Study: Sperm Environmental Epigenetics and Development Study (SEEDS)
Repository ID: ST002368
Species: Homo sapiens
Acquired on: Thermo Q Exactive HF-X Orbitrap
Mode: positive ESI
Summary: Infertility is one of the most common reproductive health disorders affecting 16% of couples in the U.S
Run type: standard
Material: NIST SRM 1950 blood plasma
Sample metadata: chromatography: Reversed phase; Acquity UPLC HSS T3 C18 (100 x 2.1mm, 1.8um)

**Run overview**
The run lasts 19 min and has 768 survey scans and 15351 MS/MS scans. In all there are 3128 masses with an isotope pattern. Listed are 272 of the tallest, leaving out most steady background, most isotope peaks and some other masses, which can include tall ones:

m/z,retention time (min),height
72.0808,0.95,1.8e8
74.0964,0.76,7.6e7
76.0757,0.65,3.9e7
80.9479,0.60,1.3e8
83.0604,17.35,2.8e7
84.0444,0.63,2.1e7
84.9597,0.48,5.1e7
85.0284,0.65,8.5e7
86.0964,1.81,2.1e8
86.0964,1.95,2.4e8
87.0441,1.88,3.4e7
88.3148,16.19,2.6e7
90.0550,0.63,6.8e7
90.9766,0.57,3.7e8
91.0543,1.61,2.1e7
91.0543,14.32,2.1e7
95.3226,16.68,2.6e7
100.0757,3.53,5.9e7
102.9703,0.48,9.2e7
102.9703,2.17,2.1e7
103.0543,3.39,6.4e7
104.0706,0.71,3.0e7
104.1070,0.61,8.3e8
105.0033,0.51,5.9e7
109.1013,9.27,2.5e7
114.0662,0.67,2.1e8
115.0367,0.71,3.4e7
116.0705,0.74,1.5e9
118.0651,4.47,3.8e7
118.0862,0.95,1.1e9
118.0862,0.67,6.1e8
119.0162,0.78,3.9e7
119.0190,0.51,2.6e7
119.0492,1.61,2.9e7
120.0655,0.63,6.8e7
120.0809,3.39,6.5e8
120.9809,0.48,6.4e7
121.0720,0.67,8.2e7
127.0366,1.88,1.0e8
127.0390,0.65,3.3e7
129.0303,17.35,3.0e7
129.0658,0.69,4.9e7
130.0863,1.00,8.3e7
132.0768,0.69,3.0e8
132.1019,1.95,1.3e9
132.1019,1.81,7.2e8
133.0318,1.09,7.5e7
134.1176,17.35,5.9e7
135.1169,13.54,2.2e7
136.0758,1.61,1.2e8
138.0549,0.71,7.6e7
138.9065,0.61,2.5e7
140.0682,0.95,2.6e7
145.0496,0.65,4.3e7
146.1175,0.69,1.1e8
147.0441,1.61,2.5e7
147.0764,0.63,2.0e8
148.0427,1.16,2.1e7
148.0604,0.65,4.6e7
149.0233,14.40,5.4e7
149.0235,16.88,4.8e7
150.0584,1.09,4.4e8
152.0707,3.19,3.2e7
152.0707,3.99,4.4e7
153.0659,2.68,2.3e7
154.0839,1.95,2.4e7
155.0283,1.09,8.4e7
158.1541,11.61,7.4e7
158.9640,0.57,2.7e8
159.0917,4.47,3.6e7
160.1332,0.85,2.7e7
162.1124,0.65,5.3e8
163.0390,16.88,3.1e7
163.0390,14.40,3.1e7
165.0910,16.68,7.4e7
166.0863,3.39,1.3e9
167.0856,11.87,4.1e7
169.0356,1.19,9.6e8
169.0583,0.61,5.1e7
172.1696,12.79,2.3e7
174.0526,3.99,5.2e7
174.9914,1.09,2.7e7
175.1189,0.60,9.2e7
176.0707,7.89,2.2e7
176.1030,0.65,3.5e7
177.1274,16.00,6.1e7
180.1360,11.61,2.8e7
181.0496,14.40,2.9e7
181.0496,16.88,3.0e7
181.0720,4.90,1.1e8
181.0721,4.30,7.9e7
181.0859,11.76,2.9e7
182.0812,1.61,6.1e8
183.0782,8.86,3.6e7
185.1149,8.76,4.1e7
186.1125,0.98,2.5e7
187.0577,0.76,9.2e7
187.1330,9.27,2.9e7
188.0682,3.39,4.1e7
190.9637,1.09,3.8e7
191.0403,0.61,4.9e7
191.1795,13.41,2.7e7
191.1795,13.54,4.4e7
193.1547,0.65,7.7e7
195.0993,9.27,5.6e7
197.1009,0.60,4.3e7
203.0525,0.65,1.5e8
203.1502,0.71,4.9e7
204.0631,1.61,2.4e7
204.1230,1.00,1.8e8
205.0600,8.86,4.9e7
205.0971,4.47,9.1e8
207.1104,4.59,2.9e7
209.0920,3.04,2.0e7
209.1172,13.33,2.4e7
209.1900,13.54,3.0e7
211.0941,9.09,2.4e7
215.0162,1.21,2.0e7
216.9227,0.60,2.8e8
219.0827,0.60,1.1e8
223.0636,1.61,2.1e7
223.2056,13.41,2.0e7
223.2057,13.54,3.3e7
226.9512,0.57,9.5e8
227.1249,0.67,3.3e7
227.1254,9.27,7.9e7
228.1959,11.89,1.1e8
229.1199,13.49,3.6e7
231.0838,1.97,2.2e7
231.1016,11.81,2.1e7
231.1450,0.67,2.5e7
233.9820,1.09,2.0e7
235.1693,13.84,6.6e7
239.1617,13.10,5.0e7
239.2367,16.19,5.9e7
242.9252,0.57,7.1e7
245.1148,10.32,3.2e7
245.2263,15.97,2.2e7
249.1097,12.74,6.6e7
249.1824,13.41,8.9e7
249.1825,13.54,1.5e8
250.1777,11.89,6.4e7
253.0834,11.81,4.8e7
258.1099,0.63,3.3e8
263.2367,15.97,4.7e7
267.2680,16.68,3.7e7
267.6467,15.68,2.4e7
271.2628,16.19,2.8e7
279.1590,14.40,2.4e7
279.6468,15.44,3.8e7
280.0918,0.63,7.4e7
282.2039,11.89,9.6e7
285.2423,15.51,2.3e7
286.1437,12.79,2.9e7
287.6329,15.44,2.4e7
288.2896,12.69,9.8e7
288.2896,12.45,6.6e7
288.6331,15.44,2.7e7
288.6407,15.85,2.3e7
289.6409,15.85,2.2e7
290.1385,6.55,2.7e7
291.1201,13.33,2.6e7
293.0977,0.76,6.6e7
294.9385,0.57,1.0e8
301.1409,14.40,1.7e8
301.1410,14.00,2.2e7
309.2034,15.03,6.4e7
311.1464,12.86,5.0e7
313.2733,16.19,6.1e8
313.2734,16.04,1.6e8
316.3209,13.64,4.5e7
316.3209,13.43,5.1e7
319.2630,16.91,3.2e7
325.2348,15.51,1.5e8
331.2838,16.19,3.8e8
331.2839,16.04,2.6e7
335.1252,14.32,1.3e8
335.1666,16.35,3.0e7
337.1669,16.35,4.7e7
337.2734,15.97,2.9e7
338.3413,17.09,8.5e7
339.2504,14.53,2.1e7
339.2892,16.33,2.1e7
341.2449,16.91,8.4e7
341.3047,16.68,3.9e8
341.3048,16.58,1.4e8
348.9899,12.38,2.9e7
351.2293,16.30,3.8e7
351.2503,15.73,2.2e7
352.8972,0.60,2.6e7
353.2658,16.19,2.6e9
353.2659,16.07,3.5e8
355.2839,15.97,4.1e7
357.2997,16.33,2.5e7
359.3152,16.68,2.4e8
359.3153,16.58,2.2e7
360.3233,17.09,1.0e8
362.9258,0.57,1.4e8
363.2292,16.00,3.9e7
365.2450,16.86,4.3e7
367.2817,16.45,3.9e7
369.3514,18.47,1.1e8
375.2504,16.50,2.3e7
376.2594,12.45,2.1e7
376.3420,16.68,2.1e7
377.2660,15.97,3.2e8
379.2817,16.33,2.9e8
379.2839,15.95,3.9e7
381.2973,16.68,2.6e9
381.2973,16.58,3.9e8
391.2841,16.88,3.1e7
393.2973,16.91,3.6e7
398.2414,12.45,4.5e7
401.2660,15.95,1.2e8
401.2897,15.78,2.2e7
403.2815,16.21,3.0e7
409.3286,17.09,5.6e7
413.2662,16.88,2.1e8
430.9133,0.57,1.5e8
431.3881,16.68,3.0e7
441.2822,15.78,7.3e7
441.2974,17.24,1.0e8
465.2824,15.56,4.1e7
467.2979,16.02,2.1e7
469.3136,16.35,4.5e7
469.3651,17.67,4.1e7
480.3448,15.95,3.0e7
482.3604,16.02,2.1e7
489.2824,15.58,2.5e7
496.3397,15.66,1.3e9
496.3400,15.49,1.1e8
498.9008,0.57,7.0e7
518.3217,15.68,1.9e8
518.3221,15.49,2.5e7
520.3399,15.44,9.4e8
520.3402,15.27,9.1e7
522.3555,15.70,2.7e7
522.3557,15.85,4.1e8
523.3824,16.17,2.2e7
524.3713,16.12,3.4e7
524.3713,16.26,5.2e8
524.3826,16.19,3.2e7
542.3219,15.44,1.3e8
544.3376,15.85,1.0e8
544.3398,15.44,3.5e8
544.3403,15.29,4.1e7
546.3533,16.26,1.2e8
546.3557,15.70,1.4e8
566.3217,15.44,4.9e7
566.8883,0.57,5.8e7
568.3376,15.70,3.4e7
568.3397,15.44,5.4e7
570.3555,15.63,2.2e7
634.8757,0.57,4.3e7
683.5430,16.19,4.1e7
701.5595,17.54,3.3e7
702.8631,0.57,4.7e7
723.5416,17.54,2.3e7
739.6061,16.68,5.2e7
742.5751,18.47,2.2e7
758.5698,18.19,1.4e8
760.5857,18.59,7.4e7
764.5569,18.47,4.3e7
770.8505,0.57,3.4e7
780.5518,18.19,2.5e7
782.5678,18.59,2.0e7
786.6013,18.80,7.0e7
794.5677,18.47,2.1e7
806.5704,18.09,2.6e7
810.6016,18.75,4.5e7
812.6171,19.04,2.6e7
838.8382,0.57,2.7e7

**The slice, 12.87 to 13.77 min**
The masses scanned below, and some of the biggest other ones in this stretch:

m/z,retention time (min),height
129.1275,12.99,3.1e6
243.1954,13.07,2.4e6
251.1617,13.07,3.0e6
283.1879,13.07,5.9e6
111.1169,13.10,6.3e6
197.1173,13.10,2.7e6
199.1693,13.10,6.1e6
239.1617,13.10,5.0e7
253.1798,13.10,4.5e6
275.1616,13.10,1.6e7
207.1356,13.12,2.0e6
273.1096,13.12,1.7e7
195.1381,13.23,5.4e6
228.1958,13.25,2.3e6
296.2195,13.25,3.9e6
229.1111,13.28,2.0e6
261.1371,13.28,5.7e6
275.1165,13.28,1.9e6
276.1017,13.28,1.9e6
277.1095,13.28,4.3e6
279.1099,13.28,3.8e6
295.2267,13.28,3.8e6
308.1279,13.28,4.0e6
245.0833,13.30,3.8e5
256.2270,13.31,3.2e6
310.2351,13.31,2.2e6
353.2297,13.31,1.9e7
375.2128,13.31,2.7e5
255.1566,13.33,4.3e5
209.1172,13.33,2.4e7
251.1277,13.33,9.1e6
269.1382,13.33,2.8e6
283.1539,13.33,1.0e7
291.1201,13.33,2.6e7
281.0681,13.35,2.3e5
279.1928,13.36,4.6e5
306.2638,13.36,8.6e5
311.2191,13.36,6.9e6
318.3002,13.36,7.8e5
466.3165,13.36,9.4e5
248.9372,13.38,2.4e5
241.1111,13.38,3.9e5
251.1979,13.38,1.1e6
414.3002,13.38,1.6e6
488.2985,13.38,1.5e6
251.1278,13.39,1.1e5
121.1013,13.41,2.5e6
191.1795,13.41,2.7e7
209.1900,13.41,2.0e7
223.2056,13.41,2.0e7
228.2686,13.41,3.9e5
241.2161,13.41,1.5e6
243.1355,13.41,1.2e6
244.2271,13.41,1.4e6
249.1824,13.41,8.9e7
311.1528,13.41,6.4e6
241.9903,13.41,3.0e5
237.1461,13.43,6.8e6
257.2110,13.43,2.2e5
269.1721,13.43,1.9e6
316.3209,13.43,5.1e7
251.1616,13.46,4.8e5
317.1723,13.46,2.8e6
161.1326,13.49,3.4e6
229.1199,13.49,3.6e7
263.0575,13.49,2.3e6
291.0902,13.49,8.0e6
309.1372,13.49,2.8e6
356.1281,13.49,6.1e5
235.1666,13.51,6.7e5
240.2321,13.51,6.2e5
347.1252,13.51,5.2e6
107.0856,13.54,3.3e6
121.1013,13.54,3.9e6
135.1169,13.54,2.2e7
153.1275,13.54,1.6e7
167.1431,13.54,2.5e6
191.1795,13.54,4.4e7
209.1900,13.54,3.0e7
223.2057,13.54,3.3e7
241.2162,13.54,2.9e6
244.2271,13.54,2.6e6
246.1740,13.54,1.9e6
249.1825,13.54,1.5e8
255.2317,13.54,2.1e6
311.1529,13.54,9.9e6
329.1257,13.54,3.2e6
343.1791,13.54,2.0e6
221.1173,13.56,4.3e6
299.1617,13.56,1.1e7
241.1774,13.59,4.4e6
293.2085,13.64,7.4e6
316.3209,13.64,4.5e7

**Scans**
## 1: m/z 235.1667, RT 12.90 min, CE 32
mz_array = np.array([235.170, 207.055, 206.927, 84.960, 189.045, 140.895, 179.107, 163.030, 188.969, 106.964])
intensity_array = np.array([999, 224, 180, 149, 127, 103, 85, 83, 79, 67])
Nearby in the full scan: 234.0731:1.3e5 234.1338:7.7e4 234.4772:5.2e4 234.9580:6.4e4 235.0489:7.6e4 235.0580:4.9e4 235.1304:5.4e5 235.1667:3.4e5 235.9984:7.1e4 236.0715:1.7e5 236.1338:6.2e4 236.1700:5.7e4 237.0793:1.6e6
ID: No annotation. The spectrum may be mixed.

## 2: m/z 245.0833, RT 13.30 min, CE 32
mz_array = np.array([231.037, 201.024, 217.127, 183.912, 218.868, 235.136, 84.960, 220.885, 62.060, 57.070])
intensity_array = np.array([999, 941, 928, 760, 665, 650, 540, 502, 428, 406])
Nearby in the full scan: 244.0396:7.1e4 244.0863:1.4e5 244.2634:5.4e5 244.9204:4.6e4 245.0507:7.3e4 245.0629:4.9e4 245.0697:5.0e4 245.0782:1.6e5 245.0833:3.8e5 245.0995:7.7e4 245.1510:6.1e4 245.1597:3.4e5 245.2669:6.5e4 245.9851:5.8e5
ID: Low-mass fragments fit 57.070 C4H9+. The spectrum may be mixed.

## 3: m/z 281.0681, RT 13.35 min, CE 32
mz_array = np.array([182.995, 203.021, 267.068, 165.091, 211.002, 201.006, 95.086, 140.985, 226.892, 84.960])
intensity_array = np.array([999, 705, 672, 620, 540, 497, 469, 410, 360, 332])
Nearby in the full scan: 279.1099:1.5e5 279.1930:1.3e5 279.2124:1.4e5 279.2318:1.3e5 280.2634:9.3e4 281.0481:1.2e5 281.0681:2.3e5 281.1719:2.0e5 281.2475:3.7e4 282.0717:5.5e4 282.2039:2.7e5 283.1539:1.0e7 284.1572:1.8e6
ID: Losses from the precursor: C6H6 to 203.021. Low-mass fragments fit 95.086 C7H11+. The spectrum may be mixed.

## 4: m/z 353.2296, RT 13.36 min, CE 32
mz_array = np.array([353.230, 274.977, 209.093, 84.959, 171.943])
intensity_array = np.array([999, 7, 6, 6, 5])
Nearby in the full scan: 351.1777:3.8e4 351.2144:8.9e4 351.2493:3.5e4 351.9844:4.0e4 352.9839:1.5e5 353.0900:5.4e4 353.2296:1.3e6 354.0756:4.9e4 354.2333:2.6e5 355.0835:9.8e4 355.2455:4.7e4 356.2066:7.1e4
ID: Best ion formula, uncertain: C18H34NaO5+. A better scan would help confirm this.

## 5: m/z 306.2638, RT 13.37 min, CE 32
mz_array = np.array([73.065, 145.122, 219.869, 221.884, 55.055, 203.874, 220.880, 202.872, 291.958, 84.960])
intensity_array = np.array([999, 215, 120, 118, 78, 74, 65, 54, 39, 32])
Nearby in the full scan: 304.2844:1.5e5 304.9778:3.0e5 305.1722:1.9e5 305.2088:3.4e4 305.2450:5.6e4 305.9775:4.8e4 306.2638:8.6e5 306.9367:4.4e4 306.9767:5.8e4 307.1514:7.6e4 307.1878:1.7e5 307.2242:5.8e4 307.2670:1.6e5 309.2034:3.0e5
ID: Best ion formula, uncertain: C16H36NO4+. This ion alone may not settle the call.
Annotated peaks:
- 55.055 C4H7+
- 73.065 C4H9O+
- 145.122 C8H17O2+

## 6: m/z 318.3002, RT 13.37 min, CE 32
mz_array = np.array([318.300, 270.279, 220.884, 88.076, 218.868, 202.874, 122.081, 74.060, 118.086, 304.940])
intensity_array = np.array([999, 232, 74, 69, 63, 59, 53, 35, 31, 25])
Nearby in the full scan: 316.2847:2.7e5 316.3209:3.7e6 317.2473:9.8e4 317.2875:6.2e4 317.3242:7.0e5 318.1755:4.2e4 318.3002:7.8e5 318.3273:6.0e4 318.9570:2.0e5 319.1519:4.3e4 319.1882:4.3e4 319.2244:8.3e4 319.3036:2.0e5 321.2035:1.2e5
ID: C18H40NO3+; most likely C18H39NO3 as [M+H]+. No structure assigned. Likely class: Organonitrogen compounds.
Annotated peaks:
- 74.060 C3H8NO+
- 88.076 C4H10NO+
- 118.086 C5H12NO2+
- 122.081 C4H12NO3+
- 270.279 C17H36NO+
- 318.300 C18H40NO3+ (precursor)
Candidates for C18H39NO3 [M+H]+, with the chance of each:
- 43% N,N-bis(2-hydroxyethyl)tetradecan-1-amine oxide, CCCCCCCCCCCCCC[N+]([O-])(CCO)CCO
- 57% other

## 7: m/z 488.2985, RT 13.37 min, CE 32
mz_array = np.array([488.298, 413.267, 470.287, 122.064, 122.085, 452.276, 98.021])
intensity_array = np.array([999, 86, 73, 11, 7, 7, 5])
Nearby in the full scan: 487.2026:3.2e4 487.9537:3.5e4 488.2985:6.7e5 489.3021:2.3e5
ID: [M+Na]+ of C26H43NO6; probably glycocholic acid, CC(CCC(=O)NCC(=O)O)C1CCC2C3C(O)CC4CC(O)CCC4(C)C3CC(O)C12C or a near isomer. Likely class: Steroids and steroid derivatives.
Annotated peaks:
- 98.021 C2H5NNaO2+
- 413.267 C24H38NaO4+
- 470.287 C26H41NNaO5+
- 488.298 C26H43NNaO6+ (precursor)
Candidates for C26H43NO6 [M+Na]+, with the chance of each:
- 37% glycocholic acid, CC(CCC(=O)NCC(=O)O)C1CCC2C3C(O)CC4CC(O)CCC4(C)C3CC(O)C12C
- 11% CC(CCC(=O)NCC(=O)O)C1CCC2C3CC(O)C4CC(O)CCC4(C)C3CC(O)C12C
- 5% CC(CCC(=O)NCC(=O)O)C1CCC2C3(O)CCC4CC(O)CCC4(C)C3CC(O)C12C
- 47% other

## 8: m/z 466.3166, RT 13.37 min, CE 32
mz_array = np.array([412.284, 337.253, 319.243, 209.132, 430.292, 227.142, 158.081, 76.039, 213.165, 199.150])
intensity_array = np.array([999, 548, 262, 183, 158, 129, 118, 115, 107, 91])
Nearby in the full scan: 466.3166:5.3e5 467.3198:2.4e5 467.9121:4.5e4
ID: Appears at about the same time as scan 7, and the two masses fit one molecule, C26H43NO6, as [M+Na]+ there and [M+H]+ here. C26H43NO6, seen as [M+H]+. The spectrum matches glycocholic acid, C(=O)(O)CNC(=O)CCC(C)C1CCC2C3C(O)CC4CC(O)CCC4(C)C3CC(O)C12C (MSI level 2). Compound class: Steroids and steroid derivatives.
Annotated peaks:
- 76.039 C2H6NO2+
- 158.081 C7H12NO3+ (piece *C(C)CCC(=O)NCC(=O)O)
- 209.132 C16H17+
- 213.165 C16H21+
- 337.253 C24H33O+
- 412.284 C26H38NO3+

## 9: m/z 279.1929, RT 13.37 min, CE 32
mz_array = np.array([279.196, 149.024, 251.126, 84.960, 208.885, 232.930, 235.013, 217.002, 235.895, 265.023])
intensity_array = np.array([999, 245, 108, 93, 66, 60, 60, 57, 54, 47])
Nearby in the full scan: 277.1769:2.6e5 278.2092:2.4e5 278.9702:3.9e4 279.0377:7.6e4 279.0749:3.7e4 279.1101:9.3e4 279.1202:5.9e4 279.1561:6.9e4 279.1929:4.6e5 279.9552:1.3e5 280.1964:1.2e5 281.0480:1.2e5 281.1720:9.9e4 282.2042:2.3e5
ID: No confident match or formula.

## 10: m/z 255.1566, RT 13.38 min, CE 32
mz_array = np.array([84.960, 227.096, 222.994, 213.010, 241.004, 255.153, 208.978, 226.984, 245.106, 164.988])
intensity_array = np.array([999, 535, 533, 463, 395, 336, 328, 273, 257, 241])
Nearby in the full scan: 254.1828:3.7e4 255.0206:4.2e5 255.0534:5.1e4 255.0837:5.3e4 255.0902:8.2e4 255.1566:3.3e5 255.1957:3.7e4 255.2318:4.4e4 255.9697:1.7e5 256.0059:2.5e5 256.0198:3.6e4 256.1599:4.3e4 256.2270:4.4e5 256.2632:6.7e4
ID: Unknown. The spectrum may be mixed.

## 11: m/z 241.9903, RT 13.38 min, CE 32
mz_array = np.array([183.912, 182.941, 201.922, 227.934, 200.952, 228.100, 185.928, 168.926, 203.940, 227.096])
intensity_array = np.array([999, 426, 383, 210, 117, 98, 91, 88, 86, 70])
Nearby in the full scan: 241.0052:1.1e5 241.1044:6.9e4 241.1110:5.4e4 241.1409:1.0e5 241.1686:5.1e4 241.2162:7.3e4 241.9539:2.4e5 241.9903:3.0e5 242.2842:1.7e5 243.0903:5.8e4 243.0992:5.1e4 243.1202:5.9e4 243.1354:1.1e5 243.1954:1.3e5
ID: Reads as inorganic or metal-containing ion. The spectrum may be mixed.

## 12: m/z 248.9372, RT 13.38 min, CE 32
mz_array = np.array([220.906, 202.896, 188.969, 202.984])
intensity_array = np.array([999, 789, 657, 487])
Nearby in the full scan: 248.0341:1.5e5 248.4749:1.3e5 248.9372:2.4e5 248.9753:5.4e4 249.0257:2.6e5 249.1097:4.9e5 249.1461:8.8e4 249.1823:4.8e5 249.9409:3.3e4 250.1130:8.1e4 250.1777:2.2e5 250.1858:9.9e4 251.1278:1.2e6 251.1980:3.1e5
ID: Reads as inorganic or metal-containing ion. The spectrum may be mixed.

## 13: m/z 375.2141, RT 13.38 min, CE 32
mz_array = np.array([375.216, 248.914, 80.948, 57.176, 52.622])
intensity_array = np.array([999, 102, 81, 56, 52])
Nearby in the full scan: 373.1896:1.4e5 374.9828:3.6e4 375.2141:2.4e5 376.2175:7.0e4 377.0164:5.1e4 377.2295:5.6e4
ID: Best ion formula, uncertain: C20H32NaO5+. A better scan would help confirm this.

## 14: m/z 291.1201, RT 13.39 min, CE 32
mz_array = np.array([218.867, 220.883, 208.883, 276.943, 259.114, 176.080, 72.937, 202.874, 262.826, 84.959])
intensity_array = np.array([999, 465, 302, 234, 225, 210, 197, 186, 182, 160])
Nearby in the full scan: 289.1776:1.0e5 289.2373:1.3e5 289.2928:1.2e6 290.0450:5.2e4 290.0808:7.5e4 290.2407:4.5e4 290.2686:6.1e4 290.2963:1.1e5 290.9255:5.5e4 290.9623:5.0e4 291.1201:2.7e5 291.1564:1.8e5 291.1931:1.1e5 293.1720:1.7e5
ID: Best ion formula, uncertain: C14H20NaO5+. This ion alone may not settle the call. The spectrum may be mixed.

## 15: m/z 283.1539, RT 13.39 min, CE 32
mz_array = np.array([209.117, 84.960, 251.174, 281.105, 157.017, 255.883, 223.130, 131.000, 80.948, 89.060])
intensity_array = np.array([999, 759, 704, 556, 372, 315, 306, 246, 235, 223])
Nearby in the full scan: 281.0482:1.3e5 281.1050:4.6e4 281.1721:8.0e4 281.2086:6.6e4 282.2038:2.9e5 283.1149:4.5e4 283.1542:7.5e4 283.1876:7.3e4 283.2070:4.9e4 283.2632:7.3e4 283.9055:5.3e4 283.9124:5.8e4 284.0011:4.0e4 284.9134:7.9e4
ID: Ion formula C15H23O5+; adduct and structure open. A better scan would help confirm this. Some main peaks are unassigned, so the spectrum may be mixed. The spectrum may be mixed.

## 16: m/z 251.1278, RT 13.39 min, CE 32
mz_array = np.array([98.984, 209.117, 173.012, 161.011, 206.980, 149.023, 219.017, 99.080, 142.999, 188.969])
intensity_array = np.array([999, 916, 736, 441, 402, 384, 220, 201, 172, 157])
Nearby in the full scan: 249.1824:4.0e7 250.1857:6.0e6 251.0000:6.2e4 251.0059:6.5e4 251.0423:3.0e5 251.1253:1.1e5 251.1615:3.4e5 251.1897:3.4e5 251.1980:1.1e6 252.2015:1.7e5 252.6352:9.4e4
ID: Ion formula C14H19O4+; adduct and structure open. A better scan would help confirm this. The spectrum may be mixed.

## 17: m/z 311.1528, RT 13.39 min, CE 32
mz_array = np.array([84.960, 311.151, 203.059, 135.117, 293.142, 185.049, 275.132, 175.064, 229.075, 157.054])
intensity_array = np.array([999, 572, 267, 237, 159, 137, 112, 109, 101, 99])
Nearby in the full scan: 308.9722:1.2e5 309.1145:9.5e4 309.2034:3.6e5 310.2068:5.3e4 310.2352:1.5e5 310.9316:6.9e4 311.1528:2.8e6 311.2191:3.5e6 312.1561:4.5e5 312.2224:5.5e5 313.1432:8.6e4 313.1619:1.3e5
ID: Low-mass fragments fit 135.117 C10H15+. The spectrum may be mixed.

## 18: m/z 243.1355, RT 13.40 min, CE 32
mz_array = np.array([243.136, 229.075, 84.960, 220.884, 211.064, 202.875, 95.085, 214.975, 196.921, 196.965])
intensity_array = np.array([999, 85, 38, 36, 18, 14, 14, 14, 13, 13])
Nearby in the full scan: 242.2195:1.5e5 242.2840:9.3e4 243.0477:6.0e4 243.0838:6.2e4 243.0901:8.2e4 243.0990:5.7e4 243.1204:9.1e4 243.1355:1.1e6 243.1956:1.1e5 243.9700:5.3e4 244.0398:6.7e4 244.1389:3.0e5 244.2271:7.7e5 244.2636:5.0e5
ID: Unknown.

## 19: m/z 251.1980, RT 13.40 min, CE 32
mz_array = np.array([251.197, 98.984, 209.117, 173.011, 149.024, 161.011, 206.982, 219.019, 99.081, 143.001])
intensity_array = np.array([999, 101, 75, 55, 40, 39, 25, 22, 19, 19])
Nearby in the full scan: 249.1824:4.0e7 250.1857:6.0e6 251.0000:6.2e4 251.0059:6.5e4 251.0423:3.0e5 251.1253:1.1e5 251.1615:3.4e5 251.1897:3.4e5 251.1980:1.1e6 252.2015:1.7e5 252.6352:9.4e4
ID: Low-mass fragments fit 99.081 C6H11O+. The spectrum may be mixed.

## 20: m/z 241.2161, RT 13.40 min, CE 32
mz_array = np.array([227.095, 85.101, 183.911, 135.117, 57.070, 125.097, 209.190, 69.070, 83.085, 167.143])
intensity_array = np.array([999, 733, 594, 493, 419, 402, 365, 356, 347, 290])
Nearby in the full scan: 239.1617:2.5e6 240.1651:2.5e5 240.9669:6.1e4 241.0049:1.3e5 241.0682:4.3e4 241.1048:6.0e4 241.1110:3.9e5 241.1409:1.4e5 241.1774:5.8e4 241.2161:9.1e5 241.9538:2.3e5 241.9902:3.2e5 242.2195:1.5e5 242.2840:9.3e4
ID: C15H29O2+; most likely C15H28O2 as [M+H]+. No structure assigned. The spectrum may be mixed.
Annotated peaks:
- 57.070 C4H9+
- 69.070 C5H9+
- 83.085 C6H11+
- 85.101 C6H13+
- 125.097 C8H13O+
- 167.143 C11H19O+
- 209.190 C14H25O+

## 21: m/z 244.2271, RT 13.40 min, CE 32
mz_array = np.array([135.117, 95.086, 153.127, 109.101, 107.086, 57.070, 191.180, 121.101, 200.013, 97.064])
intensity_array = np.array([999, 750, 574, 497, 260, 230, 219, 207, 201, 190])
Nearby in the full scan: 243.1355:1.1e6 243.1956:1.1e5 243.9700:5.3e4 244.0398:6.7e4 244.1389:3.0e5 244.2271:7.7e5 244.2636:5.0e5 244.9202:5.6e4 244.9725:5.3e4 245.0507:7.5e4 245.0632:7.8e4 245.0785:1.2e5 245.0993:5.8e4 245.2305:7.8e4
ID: C14H30NO2+; most likely C14H26O2 as [M+NH4]+. No structure assigned. The spectrum may be mixed.
Annotated peaks:
- 57.070 C4H9+
- 95.086 C7H11+
- 97.064 C6H9O+
- 107.086 C8H11+
- 109.101 C8H13+
- 121.101 C9H13+
- 191.180 C14H23+
Candidates for C14H26O2 [M+NH4]+, with the chance of each:
- 19% 2,4,7,9-Tetramethyl-5-decyne-4,7-diol, CC(C)CC(C)(O)C#CC(C)(O)CC(C)C
- 9% 1,1-Diethoxy-3,7-dimethyl-2,6-octadiene, CCOC(C=C(C)CCC=C(C)C)OCC
- 72% other

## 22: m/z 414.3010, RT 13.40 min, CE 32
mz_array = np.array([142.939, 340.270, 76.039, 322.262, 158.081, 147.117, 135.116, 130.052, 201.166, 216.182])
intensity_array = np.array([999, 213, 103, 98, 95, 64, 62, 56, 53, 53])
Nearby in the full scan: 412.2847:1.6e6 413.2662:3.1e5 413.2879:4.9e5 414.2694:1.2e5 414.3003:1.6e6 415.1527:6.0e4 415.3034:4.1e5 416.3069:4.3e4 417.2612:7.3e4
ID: Ion formula C26H40NO3+; adduct and structure open. A better scan would help confirm this. Some main peaks are unassigned, so the spectrum may be mixed.

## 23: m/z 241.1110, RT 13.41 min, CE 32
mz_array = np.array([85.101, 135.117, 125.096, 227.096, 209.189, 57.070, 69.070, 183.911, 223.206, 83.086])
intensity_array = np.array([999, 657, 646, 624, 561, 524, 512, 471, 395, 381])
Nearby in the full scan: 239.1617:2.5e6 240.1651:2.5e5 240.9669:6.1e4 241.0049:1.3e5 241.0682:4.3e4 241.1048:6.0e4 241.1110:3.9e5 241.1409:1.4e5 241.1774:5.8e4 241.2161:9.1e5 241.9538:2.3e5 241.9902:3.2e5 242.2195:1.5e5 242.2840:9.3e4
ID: Low-mass fragments fit 135.117 C10H15+, 125.096 C8H13O+, 85.101 C6H13+, 83.086 C6H11+, 69.070 C5H9+, 57.070 C4H9+. The spectrum may be mixed.

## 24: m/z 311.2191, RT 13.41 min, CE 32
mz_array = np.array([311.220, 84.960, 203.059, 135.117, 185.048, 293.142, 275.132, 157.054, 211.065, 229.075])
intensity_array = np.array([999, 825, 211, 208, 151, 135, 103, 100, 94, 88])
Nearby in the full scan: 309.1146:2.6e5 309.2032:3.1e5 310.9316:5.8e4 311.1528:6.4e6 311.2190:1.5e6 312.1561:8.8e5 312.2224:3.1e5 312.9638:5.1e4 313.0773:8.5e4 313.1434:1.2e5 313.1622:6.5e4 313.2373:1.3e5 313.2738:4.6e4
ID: No confident match or formula. The spectrum may be mixed.

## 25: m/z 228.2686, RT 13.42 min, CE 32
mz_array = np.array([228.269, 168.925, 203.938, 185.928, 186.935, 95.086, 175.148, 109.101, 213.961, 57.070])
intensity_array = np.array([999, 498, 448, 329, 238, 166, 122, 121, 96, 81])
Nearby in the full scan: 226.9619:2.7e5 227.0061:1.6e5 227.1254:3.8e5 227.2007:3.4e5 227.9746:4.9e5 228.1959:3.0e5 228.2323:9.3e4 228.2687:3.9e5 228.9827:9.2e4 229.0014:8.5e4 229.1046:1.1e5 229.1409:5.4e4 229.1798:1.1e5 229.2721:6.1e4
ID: Best ion formula, uncertain: C15H34N+. The call may need more than this one scan. Some main peaks are unassigned, so the spectrum may be mixed. The spectrum may be mixed.

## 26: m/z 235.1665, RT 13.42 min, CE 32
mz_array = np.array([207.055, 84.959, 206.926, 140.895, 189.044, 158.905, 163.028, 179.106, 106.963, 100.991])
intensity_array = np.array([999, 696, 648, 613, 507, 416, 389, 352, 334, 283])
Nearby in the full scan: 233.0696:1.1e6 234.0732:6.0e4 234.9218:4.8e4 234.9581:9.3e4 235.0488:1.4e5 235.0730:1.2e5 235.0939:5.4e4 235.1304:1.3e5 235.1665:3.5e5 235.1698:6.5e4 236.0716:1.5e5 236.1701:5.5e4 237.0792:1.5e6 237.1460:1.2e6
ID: Unassigned. The spectrum may be mixed.

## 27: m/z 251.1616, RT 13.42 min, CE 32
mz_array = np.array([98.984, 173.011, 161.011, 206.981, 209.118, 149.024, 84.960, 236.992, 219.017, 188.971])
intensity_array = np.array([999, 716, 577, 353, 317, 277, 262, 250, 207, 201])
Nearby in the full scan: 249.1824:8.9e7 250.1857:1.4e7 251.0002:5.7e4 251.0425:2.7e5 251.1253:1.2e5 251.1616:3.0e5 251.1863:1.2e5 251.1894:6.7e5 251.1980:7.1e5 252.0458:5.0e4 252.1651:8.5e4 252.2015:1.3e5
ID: Ion formula C13H24NaO3+; adduct and structure open. This ion alone may not settle the call. The spectrum may be mixed.

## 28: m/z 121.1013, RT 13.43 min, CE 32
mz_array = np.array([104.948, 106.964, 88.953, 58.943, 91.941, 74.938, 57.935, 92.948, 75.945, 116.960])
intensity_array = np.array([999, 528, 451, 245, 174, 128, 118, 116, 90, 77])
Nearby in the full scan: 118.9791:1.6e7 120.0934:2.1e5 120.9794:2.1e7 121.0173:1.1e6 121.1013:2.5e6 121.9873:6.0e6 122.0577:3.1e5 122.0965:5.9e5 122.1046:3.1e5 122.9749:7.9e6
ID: Ion formula C9H13+; adduct and structure open. May be an in-source fragment. Some main peaks are unassigned, so the spectrum may be mixed. The spectrum may be mixed.

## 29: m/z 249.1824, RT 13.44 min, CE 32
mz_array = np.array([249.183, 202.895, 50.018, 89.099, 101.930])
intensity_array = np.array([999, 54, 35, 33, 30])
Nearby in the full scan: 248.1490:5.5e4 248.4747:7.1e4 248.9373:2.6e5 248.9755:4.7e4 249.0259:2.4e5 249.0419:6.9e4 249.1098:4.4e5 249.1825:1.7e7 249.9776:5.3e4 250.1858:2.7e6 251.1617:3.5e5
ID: Appears at about the same time as scan 21, and together they fit one molecule, C14H26O2, as [M+NH4]+ there and [M+Na]+ here. From this scan alone: Reads as inorganic or metal-containing ion. A better scan would help confirm this.

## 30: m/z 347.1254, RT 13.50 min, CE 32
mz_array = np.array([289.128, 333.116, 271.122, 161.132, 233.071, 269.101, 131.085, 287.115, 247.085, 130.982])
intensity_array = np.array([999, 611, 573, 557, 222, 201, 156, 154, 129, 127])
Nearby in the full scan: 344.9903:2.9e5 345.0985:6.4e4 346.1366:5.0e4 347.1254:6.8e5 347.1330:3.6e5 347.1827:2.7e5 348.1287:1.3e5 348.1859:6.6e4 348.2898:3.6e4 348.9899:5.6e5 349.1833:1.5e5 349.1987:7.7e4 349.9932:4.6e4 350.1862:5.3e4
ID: Low-mass fragments fit 161.132 C12H17+.

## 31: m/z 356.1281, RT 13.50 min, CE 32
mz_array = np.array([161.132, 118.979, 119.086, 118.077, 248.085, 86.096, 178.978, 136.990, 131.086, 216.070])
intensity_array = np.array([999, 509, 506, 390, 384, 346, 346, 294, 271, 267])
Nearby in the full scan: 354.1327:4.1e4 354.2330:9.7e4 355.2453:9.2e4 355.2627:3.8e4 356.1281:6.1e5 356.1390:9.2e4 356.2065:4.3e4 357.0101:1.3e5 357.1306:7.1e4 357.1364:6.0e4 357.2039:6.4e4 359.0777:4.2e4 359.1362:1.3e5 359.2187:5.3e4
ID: Probably not a sample metabolite as such: iron adduct ion, FeC16H28O5+.

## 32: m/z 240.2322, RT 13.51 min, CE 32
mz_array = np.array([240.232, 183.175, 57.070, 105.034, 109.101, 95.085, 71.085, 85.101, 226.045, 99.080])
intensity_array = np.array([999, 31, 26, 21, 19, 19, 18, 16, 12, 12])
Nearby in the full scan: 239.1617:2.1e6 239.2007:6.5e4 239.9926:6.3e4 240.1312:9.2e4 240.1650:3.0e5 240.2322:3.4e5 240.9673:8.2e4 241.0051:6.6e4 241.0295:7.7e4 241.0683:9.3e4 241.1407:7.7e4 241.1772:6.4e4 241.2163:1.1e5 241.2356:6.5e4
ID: Best ion formula, uncertain: C15H30NO+. The spectrum may be mixed.
Annotated peaks:
- 57.070 C4H9+
- 71.085 C5H11+
- 85.101 C6H13+
- 95.085 C7H11+
- 99.080 C6H11O+
- 109.101 C8H13+
- 183.175 C12H23O+
- 240.232 C15H30NO+ (precursor)
Candidates for C15H31NO2 [M+H-H2O]+, with the chance of each:
- 20% Lauric isopropanolamide, CCCCCCCCCCCC(=O)NCC(C)O
- 80% other

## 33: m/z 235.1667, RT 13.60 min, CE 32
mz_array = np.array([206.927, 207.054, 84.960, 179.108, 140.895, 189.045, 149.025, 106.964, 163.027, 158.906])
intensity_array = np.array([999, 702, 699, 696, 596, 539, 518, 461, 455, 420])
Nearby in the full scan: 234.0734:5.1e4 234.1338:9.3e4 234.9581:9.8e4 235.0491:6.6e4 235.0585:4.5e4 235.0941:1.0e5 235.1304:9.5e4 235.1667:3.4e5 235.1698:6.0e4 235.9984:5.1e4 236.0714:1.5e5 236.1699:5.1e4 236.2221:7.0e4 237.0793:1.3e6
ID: Unassigned. The spectrum may be mixed.

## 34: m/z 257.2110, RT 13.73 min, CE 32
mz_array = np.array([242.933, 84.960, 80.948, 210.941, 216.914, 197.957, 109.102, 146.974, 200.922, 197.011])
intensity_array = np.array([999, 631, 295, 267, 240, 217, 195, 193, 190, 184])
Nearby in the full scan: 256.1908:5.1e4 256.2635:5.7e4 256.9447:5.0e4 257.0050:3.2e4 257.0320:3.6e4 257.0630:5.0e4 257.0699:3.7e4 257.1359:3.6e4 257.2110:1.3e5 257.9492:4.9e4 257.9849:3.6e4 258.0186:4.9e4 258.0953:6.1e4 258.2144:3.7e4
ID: Best ion formula, uncertain: C15H29O3+. The call may need more than this one scan. Some main peaks are unassigned, so the spectrum may be mixed. The spectrum may be mixed.

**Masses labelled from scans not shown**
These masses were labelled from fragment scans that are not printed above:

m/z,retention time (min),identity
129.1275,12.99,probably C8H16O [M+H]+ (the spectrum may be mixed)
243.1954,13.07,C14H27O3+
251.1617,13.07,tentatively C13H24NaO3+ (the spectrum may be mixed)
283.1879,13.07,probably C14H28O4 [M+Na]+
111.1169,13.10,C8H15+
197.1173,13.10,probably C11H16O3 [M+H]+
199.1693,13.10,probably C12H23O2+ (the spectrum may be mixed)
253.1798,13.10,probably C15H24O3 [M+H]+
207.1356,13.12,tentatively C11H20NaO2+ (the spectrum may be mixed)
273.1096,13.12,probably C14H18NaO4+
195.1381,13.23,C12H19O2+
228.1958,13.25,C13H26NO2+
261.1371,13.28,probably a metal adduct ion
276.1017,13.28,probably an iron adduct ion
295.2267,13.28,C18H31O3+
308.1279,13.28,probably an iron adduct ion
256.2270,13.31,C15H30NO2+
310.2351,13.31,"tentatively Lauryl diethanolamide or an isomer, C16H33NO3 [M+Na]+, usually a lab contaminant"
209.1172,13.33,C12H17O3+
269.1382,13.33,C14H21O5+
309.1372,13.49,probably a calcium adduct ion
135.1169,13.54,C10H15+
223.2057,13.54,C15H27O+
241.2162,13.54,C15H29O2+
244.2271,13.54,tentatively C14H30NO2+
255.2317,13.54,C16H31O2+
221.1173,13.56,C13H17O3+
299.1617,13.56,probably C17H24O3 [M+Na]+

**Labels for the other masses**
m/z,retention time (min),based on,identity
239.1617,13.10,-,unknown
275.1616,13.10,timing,probably [M+Na]+ of the molecule that gives 253.1798 (C15H24O3)
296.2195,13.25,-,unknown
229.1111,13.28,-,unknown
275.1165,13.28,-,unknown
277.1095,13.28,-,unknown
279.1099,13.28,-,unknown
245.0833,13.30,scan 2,unknown
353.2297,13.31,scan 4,tentatively C18H34NaO5+
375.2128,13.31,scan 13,tentatively C20H32NaO5+
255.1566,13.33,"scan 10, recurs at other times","unknown (perhaps background, or a peak's tail)"
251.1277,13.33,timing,probably [M+H-H2O]+ of the molecule that gives 269.1382 (C14H20O5)
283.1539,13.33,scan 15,probably C15H23O5+ (the spectrum may be mixed)
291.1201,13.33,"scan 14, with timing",probably [M+Na]+ of the molecule that gives 269.1382 (C14H20O5)
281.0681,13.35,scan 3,unknown
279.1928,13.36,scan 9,unknown
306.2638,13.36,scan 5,tentatively C16H36NO4+
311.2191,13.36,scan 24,unknown
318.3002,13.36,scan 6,probably C18H39NO3 [M+H]+
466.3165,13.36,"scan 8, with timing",probably [M+H]+ of the molecule that gives 488.2985 (likely glycocholic acid or an isomer)
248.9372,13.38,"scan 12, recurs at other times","probably an inorganic or metal-containing ion (perhaps background, or a peak's tail)"
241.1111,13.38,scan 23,unknown
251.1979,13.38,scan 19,unknown
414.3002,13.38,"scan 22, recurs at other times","probably C26H40NO3+ (the spectrum may be mixed) (perhaps background, or a peak's tail)"
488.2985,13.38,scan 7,"likely glycocholic acid or an isomer, C26H43NO6 [M+Na]+"
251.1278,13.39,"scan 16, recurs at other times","probably C14H19O4+ (the spectrum may be mixed) (perhaps background, or a peak's tail)"
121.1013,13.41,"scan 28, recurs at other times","probably C9H13+ (the spectrum may be mixed) (perhaps background, or a peak's tail)"
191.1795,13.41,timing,probably [M+H-2H2O]+ of the molecule that gives 244.2271 (C14H26O2)
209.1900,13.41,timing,probably [M+H-H2O]+ of the molecule that gives 244.2271 (C14H26O2)
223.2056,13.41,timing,probably [M+H-H2O]+ of the molecule that gives 241.2161 (C15H28O2)
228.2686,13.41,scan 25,tentatively C15H34N+ (the spectrum may be mixed)
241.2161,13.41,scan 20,probably C15H28O2 [M+H]+ (the spectrum may be mixed)
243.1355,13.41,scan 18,unknown
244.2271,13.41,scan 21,probably C14H26O2 [M+NH4]+ (the spectrum may be mixed)
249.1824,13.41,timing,probably [M+Na]+ of the molecule that gives 244.2271 (C14H26O2)
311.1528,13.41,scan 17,unknown
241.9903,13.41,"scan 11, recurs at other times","probably an inorganic or metal-containing ion (perhaps background, or a peak's tail)"
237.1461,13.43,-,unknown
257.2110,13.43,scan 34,tentatively C15H29O3+ (the spectrum may be mixed)
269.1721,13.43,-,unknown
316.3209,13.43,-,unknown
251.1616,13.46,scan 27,probably C13H24NaO3+ (the spectrum may be mixed)
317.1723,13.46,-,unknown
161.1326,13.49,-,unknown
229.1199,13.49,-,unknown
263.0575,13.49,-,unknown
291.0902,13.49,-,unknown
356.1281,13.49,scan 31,probably an iron adduct ion
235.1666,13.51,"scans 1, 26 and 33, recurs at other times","unknown (perhaps background, or a peak's tail)"
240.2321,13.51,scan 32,tentatively C15H30NO+ (the spectrum may be mixed)
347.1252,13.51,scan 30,unknown
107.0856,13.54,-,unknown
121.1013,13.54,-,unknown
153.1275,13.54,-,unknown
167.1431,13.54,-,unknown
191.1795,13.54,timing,probably [M+H-2H2O]+ of the molecule that gives 244.2271 (tentatively C14H26O2)
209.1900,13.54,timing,probably [M+H-H2O]+ of the molecule that gives 244.2271 (tentatively C14H26O2)
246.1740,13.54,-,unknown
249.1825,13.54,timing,probably [M+Na]+ of the molecule that gives 244.2271 (tentatively C14H26O2)
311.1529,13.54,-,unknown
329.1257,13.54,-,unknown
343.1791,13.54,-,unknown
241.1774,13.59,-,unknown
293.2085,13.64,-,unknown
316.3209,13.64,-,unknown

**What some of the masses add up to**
- At 13.10 min, 2 masses probably come from one molecule, C15H24O3: 253.1798 [M+H]+ and 275.1616 [M+Na]+.
- At 13.33 min, 3 masses probably come from one molecule, C14H20O5: 269.1382 [M+H]+, 291.1201 [M+Na]+ and 251.1277 [M+H-H2O]+.
- At 13.38 min, 2 masses probably come from one molecule, likely glycocholic acid or an isomer (C26H43NO6): 488.2985 [M+Na]+ and 466.3165 [M+H]+.
- At 13.41 min, 2 masses probably come from one molecule, C15H28O2: 241.2161 [M+H]+ and 223.2056 [M+H-H2O]+.
- At 13.41 min, 4 masses probably come from one molecule, C14H26O2: 244.2271 [M+NH4]+, 249.1824 [M+Na]+, 209.1900 [M+H-H2O]+ and 191.1795 [M+H-2H2O]+.
- At 13.54 min, 4 masses probably come from one molecule, C14H26O2: 244.2271 [M+NH4]+, 249.1825 [M+Na]+, 209.1900 [M+H-H2O]+ and 191.1795 [M+H-2H2O]+.